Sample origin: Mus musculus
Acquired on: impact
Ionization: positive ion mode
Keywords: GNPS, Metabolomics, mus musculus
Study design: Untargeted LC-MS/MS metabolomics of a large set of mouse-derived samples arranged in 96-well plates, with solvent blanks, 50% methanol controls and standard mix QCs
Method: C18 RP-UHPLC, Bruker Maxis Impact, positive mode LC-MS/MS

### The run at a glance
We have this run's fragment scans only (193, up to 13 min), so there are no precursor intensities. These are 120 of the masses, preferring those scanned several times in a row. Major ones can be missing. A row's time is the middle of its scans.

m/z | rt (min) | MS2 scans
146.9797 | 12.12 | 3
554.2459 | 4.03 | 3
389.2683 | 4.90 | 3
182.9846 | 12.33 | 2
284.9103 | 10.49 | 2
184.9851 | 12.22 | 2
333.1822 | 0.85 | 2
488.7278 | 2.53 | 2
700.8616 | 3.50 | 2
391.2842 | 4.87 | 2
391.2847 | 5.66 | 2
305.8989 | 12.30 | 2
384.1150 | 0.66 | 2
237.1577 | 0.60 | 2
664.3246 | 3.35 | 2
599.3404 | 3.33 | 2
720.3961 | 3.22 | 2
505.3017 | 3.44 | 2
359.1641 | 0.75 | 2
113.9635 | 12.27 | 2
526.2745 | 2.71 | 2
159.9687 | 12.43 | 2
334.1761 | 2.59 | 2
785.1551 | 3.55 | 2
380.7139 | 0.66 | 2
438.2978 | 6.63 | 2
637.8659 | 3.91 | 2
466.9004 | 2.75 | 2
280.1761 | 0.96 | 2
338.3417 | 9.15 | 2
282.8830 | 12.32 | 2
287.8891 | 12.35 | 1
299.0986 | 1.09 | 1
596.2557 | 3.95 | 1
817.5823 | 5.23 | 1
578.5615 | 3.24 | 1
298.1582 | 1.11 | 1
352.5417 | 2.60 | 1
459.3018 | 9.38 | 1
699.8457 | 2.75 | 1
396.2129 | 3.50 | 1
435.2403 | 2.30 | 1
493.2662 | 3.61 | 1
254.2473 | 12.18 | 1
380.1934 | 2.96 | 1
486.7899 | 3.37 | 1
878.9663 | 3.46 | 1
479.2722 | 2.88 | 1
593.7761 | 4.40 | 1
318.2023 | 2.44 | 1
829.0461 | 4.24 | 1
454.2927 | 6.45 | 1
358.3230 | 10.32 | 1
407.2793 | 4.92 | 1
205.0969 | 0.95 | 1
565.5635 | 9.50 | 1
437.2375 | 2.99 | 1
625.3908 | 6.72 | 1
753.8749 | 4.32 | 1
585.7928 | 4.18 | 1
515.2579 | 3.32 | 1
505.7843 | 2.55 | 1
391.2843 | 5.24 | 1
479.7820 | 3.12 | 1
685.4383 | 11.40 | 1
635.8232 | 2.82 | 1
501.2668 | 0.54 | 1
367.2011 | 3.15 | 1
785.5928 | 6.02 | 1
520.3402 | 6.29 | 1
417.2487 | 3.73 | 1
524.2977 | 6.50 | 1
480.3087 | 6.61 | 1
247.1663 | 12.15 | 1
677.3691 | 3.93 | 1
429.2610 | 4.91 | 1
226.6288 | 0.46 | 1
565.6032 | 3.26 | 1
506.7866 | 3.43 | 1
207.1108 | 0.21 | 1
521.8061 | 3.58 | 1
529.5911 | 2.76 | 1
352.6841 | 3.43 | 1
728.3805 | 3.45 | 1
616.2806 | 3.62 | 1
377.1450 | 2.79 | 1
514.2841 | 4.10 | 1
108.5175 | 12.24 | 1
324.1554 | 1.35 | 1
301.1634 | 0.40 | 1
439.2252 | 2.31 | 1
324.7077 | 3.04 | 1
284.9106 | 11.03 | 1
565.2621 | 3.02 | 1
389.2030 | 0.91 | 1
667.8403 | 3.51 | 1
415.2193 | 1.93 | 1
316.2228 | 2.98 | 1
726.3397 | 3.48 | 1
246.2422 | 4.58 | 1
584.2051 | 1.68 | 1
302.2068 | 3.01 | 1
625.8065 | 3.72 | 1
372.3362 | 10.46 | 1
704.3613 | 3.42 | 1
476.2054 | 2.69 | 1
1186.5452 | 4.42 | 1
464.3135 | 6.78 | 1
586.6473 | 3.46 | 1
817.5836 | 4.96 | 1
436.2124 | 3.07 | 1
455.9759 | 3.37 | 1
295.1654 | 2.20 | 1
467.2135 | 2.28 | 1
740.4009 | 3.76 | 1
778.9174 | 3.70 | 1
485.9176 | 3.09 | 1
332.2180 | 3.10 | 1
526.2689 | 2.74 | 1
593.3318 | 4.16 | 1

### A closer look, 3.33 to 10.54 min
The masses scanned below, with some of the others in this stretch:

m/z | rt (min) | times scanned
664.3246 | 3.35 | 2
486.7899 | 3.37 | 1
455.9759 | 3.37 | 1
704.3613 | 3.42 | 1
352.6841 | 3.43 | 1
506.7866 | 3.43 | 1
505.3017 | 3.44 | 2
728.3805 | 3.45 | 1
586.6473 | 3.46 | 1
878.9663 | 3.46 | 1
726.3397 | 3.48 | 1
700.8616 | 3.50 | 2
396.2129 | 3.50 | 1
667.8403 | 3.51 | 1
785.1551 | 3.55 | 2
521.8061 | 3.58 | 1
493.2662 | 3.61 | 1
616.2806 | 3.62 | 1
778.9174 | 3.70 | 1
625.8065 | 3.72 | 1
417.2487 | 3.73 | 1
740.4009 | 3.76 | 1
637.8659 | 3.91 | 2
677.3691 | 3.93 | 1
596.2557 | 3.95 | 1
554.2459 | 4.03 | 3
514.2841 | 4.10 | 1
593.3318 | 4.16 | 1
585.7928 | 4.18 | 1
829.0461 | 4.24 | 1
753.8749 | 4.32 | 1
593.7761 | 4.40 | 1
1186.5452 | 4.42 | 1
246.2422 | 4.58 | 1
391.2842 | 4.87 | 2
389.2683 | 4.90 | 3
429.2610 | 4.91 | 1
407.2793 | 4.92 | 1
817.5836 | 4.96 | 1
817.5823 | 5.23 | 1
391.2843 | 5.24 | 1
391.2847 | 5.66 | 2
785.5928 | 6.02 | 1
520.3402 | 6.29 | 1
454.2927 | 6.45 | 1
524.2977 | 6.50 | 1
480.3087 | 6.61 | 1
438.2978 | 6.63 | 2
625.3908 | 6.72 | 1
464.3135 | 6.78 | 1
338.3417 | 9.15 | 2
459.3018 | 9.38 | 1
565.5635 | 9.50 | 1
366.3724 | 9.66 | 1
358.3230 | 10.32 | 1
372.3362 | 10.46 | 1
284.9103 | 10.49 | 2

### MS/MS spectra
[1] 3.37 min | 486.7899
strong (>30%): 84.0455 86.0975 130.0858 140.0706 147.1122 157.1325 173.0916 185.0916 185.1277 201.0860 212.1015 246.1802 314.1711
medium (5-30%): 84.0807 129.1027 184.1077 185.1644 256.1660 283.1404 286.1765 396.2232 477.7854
Small ions: 173.0916 C7H13N2O3+, 147.1122 C6H15N2O2+, 140.0706 C7H10NO2+, 130.0858 C6H12NO2+, 129.1027 C6H13N2O+, 84.0807 C5H10N+. Commonly read as 84.0807 (lysine or pipecolate immonium), though other structures fit.

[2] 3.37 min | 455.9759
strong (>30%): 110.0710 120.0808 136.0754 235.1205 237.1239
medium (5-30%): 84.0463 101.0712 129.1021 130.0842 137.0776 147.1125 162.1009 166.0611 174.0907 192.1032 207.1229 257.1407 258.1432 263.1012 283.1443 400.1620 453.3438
Small ions: 147.1125 C6H15N2O2+, 136.0754 C8H10NO+, 129.1021 C6H13N2O+, 120.0808 C8H10N+, 110.0710 C5H8N3+, 101.0712 C4H9N2O+. Commonly read as 136.0754 (tyrosine immonium), 120.0808 (phenylalanine immonium), 110.0710 (histidine immonium), though other structures fit.

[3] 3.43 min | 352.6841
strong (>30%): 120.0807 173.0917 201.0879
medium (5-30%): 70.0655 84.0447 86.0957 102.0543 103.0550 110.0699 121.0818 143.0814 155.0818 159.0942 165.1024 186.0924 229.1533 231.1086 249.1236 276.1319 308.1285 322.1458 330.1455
Small ions: 143.0814 C6H11N2O2+, 120.0807 C8H10N+, 102.0543 C4H8NO2+, 86.0957 C5H12N+, 84.0447 C4H6NO+, 70.0655 C4H8N+. Commonly read as 120.0807 (phenylalanine immonium), though other structures fit.

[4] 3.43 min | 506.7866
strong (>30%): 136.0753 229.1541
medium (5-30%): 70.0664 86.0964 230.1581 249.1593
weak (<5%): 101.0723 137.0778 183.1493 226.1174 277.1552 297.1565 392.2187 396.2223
Small ions: 136.0753 C8H10NO+, 86.0964 C5H12N+. Commonly read as 136.0753 (tyrosine immonium), though other structures fit.

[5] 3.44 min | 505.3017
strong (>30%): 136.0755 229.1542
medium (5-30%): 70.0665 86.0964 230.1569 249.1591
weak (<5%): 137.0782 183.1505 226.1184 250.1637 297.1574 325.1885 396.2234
Tentatively CCC(C)C(NC(=O)C1CCCN1C(=O)C(NC(=O)C(N)Cc1ccc(O)cc1)C(C)CC)C(=O)O or a related isomer (C26H40N4O6, [M+H]+). (p = 0.53).
Peaks:
- m/z 86.0964 C5H12N+
- m/z 136.0755 C8H10NO+
- m/z 226.1184 C10H16N3O3+
- m/z 229.1542 C11H21N2O3+
- m/z 249.1591 C14H21N2O2+

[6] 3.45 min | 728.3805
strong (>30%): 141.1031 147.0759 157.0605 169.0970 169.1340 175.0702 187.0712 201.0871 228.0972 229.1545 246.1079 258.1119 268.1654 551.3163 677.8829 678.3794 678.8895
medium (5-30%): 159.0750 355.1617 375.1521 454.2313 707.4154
Small ions: 169.1340 C9H17N2O+, 169.0970 C8H13N2O2+, 157.0605 C6H9N2O3+, 147.0759 C5H11N2O3+.

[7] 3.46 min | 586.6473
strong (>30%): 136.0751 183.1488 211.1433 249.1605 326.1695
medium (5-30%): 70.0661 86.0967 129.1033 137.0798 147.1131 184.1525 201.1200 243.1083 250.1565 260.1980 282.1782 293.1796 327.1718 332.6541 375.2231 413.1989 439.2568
Small ions: 86.0967 C5H12N+. Commonly read as 86.0967 (leucine or isoleucine immonium), though other structures fit.

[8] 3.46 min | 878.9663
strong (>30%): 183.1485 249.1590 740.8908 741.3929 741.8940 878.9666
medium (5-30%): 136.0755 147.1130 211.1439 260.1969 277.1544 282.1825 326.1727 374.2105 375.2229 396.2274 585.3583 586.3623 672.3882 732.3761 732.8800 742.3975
Small ions: 147.1130 C6H15N2O2+, 136.0755 C8H10NO+. Commonly read as 136.0755 (tyrosine immonium), though other structures fit.

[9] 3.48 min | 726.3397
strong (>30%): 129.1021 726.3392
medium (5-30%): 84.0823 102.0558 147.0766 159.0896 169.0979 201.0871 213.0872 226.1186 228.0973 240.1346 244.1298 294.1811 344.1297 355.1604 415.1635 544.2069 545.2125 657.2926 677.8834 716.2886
Small ions: 147.0766 C5H11N2O3+, 129.1021 C6H13N2O+.

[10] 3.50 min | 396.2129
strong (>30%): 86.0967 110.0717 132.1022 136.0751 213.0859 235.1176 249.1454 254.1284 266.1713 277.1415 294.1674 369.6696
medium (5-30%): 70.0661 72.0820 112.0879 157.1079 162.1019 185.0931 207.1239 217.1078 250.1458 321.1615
Ion formula probably C19H30N3O6+. (p = 0.67).
Peaks:
- m/z 86.0967 C5H12N+
- m/z 110.0717 C5H8N3+
- m/z 132.1022 C6H14NO2+
- m/z 136.0751 C8H10NO+
- m/z 162.1019 C9H12N3+
- m/z 213.0859 C9H13N2O4+
- m/z 235.1176 C10H19O6+
- m/z 266.1713 C10H24N3O5+
- m/z 277.1415 C14H19N3O3+•

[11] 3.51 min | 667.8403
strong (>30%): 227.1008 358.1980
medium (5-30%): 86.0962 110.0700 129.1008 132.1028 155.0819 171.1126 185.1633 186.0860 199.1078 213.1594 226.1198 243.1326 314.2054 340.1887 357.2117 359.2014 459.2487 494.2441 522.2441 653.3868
Small ions: 171.1126 C8H15N2O2+, 86.0962 C5H12N+.

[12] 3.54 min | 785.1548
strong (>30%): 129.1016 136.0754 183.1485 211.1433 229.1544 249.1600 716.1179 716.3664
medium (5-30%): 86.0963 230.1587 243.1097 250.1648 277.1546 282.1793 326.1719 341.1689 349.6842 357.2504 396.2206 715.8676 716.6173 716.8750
Small ions: 136.0754 C8H10NO+, 86.0963 C5H12N+. Commonly read as 136.0754 (tyrosine immonium), though other structures fit.

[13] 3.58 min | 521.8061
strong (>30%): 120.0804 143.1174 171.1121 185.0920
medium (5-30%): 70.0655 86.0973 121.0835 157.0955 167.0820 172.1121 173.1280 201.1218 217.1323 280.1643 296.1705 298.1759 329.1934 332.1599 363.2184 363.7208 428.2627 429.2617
Small ions: 172.1121 C12H14N+, 143.1174 C7H15N2O+, 120.0804 C8H10N+, 70.0655 C4H8N+. Commonly read as 120.0804 (phenylalanine immonium), 70.0655 (proline immonium), though other structures fit.

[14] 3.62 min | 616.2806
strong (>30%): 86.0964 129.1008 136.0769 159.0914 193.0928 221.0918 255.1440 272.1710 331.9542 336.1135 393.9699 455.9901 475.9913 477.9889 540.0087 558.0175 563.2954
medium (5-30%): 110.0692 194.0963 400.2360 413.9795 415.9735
Small ions: 159.0914 C10H11N2+, 86.0964 C5H12N+. Commonly read as 159.0914 (tryptophan immonium), 86.0964 (leucine or isoleucine immonium), though other structures fit.

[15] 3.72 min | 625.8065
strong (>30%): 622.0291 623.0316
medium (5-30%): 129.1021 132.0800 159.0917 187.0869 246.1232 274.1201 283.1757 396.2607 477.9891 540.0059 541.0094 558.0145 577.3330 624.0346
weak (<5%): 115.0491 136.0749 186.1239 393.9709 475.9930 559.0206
Small ions: 159.0917 C10H11N2+, 132.0800 C9H10N+, 129.1021 C6H13N2O+.

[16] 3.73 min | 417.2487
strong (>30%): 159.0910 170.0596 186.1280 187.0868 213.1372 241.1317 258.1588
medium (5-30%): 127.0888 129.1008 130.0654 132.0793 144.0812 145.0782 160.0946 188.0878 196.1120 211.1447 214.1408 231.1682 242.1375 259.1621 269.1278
Tentatively CC(C)CC(NC(=O)C(NC(=O)C(N)Cc1c[nH]c2ccccc12)C(C)C)C(=O)O or a related isomer (C22H32N4O4, [M+H]+). (p = 0.52).
Possible structures for C22H32N4O4 [M+H]+ (probability):
- CC(C)CC(NC(=O)C(NC(=O)C(N)Cc1c[nH]c2ccccc12)C(C)C)C(=O)O: 0.24
- CCC(C)C(NC(=O)C(NC(=O)C(N)Cc1c[nH]c2ccccc12)C(C)C)C(=O)O: 0.07
- none of these: 0.69
Peaks:
- m/z 130.0654 C9H8N+
- m/z 144.0812 C10H10N+
- m/z 159.0910 C10H11N2+
- m/z 170.0596 C11H8NO+
- m/z 186.1280 C13H16N+
- m/z 187.0868 C11H11N2O+
- m/z 196.1120 C14H14N+
- m/z 211.1447 C11H19N2O2+
- m/z 258.1588 C15H20N3O+
- m/z 269.1278 C16H17N2O2+

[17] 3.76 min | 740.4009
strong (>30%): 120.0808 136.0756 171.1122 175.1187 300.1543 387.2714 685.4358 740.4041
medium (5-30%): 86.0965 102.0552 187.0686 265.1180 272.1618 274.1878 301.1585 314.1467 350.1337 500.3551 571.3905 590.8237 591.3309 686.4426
Small ions: 136.0756 C8H10NO+, 120.0808 C8H10N+, 102.0552 C4H8NO2+, 86.0965 C5H12N+. Commonly read as 136.0756 (tyrosine immonium), 120.0808 (phenylalanine immonium), though other structures fit.

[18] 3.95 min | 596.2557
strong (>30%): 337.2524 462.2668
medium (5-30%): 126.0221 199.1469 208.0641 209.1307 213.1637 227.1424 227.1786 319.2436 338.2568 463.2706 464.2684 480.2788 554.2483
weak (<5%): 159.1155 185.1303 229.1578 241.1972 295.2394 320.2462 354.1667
Tentatively 3-Sulfocholyltaurine, CC(CCC(=O)NCCS(=O)(=O)O)C1CCC2C3C(O)CC4CC(OS(=O)(=O)O)CCC4(C)C3CC(O)C12C or a related isomer (C26H45NO10S2, [M+H]+). (p = 0.53). Likely class: Steroids and steroid derivatives.
Possible structures for C26H45NO10S2 [M+H]+ (probability):
- 3-Sulfocholyltaurine, CC(CCC(=O)NCCS(=O)(=O)O)C1CCC2C3C(O)CC4CC(OS(=O)(=O)O)CCC4(C)C3CC(O)C12C: 0.40
- CC(CCC(=O)NCCS(=O)(=O)O)C1CCC2C3C(OS(=O)(=O)O)CC4CC(O)CCC4(C)C3CC(O)C12C: 0.13
- CC(CCC(=O)NCCS(=O)(=O)O)C1CCC2C3C(OS(=O)(=O)O)C(O)C4CC(O)CCC4(C)C3CCC12C: 0.06
- none of these: 0.41
Peaks:
- m/z 126.0221 C2H8NO3S+
- m/z 199.1469 C15H19+
- m/z 208.0641 C7H14NO4S+
- m/z 213.1637 C16H21+
- m/z 227.1424 C16H19O+
- m/z 227.1786 C17H23+
- m/z 319.2436 C21H35S+
- m/z 337.2524 C24H33O+
- m/z 462.2668 C22H40NO9+

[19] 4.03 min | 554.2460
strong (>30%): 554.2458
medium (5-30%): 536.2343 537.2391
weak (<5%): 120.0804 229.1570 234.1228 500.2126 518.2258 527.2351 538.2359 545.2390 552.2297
Tentative formulas, best first: C33H33FN3O4+ 0.09. Losses from the precursor: H2O to 536.2343, 2 H2O to 518.2258. Small ions: 120.0804 C8H10N+. Commonly read as 120.0804 (phenylalanine immonium), though other structures fit.

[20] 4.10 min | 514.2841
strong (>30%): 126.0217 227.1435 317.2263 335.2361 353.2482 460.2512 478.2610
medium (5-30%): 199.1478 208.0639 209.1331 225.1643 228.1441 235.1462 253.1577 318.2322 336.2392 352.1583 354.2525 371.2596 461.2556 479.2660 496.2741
Likely 7-oxo-taurodeoxycholate, CC(CCC(=O)NCCS(=O)(=O)O)C1CCC2C3C(=O)CC4CC(O)CCC4(C)C3CC(O)C12C (C26H43NO7S, [M+H]+). (p = 0.70).
Possible structures for C26H43NO7S [M+H]+ (probability):
- 7-oxo-taurodeoxycholate, CC(CCC(=O)NCCS(=O)(=O)O)C1CCC2C3C(=O)CC4CC(O)CCC4(C)C3CC(O)C12C: 0.70
- none of these: 0.30
Peaks:
- m/z 126.0217 C2H8NO3S+
- m/z 199.1478 C15H19+
- m/z 208.0639 C7H14NO4S+ (piece *C(C)CCC(=O)NCCS(=O)(=O)O)
- m/z 209.1331 C16H17+
- m/z 225.1643 C17H21+
- m/z 227.1435 C16H19O+
- m/z 253.1577 C18H21O+
- m/z 317.2263 C24H29+
- m/z 335.2361 C24H31O+
- m/z 352.1583 C18H26NO4S+
- m/z 353.2482 C24H33O2+
- m/z 371.2596 C21H39O3S+
- m/z 460.2512 C26H38NO4S+ loss of 3 H2O
- m/z 478.2610 C26H40NO5S+ loss of 2 H2O
- m/z 496.2741 C26H42NO6S+ loss of H2O

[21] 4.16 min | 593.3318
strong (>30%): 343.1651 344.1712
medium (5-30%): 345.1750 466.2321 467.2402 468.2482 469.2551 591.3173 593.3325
Ion C33H45N4O6+, likely [M+H]+ of C33H44N4O6; structure open. (p = 0.87).
Possible structures for C33H44N4O6 [M+H]+ (probability):
- CCC1=C(C)C(=O)NC1CC1=NC(=Cc2[nH]c(CC3NC(=O)C(CC)C3C)c(C)c2CCC(=O)O)C(CCC(=O)O)=C1C (in silico): 0.12
- CCC=C(C)C(Cc1[nH]c(C=C2N=C(CC3NC(=O)C(C)=C3CC)C(C)=C2CCC(=O)O)c(CCC(=O)O)c1C)NC=O: 0.04
- none of these: 0.84
Peaks:
- m/z 343.1651 C19H23N2O4+
- m/z 466.2321 C26H32N3O5+
- m/z 468.2482 C26H34N3O5+
- m/z 593.3325 C33H45N4O6+ (precursor)

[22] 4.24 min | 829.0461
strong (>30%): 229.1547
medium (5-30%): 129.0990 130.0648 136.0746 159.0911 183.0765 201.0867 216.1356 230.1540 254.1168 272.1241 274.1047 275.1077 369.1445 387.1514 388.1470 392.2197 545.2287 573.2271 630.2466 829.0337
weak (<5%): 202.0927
Small ions: 159.0911 C10H11N2+, 130.0648 C9H8N+. Commonly read as 159.0911 (tryptophan immonium), though other structures fit.

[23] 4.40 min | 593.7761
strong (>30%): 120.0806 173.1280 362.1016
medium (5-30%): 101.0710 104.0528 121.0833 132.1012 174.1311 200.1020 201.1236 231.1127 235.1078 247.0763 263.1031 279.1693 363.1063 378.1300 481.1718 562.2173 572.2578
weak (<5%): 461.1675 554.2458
Small ions: 120.0806 C8H10N+, 101.0710 C4H9N2O+. Commonly read as 120.0806 (phenylalanine immonium), though other structures fit.

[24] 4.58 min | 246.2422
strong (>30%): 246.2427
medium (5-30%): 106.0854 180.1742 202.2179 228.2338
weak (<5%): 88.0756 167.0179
The ion is C14H32NO2+. This scan alone may not settle the call.

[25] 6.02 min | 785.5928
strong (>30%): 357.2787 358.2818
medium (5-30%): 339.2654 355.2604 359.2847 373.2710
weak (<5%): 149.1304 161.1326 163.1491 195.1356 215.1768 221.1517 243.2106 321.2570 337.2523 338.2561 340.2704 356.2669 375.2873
The ion is C48H81O8+. This scan alone may not settle the call. (p = 0.97).
Peaks:
- m/z 321.2570 C24H33+
- m/z 357.2787 C24H37O2+

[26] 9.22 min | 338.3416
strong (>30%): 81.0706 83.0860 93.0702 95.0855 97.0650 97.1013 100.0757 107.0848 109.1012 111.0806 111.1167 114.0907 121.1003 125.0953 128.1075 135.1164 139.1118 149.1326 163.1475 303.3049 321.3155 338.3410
Ion C22H44NO+, likely [M+H]+ of C22H43NO; structure open. (p = 0.97). Likely class: Fatty Acyls.
Peaks:
- m/z 81.0706 C6H9+
- m/z 83.0860 C6H11+
- m/z 93.0702 C7H9+
- m/z 95.0855 C7H11+
- m/z 97.0650 C6H9O+
- m/z 97.1013 C7H13+
- m/z 100.0757 C5H10NO+
- m/z 107.0848 C8H11+
- m/z 109.1012 C8H13+
- m/z 111.0806 C7H11O+
- m/z 111.1167 C8H15+
- m/z 114.0907 C6H12NO+
- m/z 121.1003 C9H13+
- m/z 125.0953 C8H13O+
- m/z 128.1075 C7H14NO+
- m/z 135.1164 C10H15+
- m/z 139.1118 C9H15O+
- m/z 149.1326 C11H17+
- m/z 163.1475 C12H19+
- m/z 303.3049 C22H39+ loss of H2O + NH3
- m/z 321.3155 C22H41O+ loss of NH3
- m/z 338.3410 C22H44NO+ (precursor)

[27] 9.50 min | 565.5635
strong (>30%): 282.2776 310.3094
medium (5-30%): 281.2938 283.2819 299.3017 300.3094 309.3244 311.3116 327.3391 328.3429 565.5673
[M+H]+ of C36H72N2O2; probably N-[2-(hexadecanoylamino)ethyl]octadecanamide, CCCCCCCCCCCCCCCCCC(=O)NCCNC(=O)CCCCCCCCCCCCCCC or a near isomer. (p = 0.73).
Peaks:
- m/z 281.2938 C18H37N2+
- m/z 282.2776 C18H36NO+
- m/z 310.3094 C20H40NO+
- m/z 565.5673 C36H73N2O2+ (precursor)

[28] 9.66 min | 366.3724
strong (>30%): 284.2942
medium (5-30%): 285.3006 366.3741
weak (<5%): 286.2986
Tentatively N-cyclohexyloctadecanamide, CCCCCCCCCCCCCCCCCC(=O)NC1CCCCC1 or a related isomer (C24H47NO, [M+H]+). (p = 0.66).
Peaks:
- m/z 284.2942 C18H38NO+ loss of C6H10
- m/z 366.3741 C24H48NO+ (precursor)

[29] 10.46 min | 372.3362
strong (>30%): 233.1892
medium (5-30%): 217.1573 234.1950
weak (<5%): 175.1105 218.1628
Tentative formulas, best first: C24H42N3+ 0.19.

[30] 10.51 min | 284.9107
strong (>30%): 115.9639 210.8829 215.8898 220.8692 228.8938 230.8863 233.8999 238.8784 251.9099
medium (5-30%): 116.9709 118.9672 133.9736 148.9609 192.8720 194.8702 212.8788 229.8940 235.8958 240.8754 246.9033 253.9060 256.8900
Likely inorganic or metal-containing ion. (p = 0.80)

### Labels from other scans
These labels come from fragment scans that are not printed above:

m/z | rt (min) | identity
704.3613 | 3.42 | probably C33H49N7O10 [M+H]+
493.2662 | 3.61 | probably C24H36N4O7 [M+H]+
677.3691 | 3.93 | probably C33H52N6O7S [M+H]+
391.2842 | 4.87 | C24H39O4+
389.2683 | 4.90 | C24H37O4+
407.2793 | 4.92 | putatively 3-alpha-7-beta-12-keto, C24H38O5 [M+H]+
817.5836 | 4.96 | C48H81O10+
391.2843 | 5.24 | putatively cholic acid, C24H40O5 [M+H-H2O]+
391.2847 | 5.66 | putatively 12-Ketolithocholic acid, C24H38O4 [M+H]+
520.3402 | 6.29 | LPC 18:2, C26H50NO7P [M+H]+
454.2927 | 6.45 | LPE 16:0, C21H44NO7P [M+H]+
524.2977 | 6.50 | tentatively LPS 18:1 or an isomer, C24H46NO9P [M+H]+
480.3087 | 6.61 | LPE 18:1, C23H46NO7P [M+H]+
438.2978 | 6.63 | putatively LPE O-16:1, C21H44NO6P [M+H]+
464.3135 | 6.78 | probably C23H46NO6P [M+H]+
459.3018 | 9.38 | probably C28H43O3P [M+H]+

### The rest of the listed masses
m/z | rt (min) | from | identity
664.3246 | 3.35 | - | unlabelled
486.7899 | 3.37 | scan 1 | unlabelled
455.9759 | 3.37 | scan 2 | unlabelled
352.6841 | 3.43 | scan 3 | unlabelled
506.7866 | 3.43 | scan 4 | unlabelled
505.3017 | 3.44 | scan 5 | tentatively CCC(C)C(NC(=O)C1CCCN1C(=O)C(NC(=O)C(N)Cc1ccc(O)cc1)C(C)CC)C(=O)O or an isomer, C26H40N4O6 [M+H]+
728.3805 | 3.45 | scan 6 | unlabelled
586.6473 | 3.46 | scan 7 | unlabelled
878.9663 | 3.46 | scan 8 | unlabelled
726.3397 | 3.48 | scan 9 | unlabelled
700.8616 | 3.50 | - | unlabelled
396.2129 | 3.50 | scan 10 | tentatively C19H30N3O6+
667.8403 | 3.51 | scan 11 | unlabelled
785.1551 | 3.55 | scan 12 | unlabelled
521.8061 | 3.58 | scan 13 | unlabelled
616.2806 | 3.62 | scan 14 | unlabelled
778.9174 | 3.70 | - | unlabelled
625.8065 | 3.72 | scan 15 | unlabelled
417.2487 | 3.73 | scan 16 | tentatively CC(C)CC(NC(=O)C(NC(=O)C(N)Cc1c[nH]c2ccccc12)C(C)C)C(=O)O or an isomer, C22H32N4O4 [M+H]+
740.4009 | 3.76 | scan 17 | unlabelled
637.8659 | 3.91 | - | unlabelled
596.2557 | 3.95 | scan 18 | tentatively 3-Sulfocholyltaurine or an isomer, C26H45NO10S2 [M+H]+
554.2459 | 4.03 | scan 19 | unlabelled
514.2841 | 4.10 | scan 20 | likely 7-oxo-taurodeoxycholate, C26H43NO7S [M+H]+
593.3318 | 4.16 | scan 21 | probably C33H44N4O6 [M+H]+
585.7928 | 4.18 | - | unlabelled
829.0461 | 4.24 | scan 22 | unlabelled
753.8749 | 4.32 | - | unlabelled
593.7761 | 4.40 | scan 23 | unlabelled
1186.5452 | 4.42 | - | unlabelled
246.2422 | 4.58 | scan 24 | probably C14H32NO2+
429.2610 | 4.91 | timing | probably [M+Na]+ of the molecule that gives 407.2793 (putatively 3-alpha-7-beta-12-keto)
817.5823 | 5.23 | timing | probably [2M+H]+ of the molecule that gives 391.2843 (putatively cholic acid)
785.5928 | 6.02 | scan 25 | probably C48H81O8+
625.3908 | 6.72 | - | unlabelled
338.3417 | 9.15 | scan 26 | probably C22H43NO [M+H]+
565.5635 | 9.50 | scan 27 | likely N-[2-(hexadecanoylamino)ethyl]octadecanamide or an isomer, C36H72N2O2 [M+H]+, usually a lab contaminant
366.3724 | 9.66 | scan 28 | tentatively N-cyclohexyloctadecanamide or an isomer, C24H47NO [M+H]+, usually a lab contaminant
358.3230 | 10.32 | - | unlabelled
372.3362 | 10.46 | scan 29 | unlabelled
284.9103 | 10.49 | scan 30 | probably an inorganic or metal-containing ion

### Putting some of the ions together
- At 4.92 min, 2 masses probably come from one molecule, putatively 3-alpha-7-beta-12-keto (C24H38O5): 407.2793 [M+H]+ and 429.2610 [M+Na]+.
- At 5.24 min, 2 masses probably come from one molecule, putatively cholic acid (C24H40O5): 391.2843 [M+H-H2O]+ and 817.5823 [2M+H]+.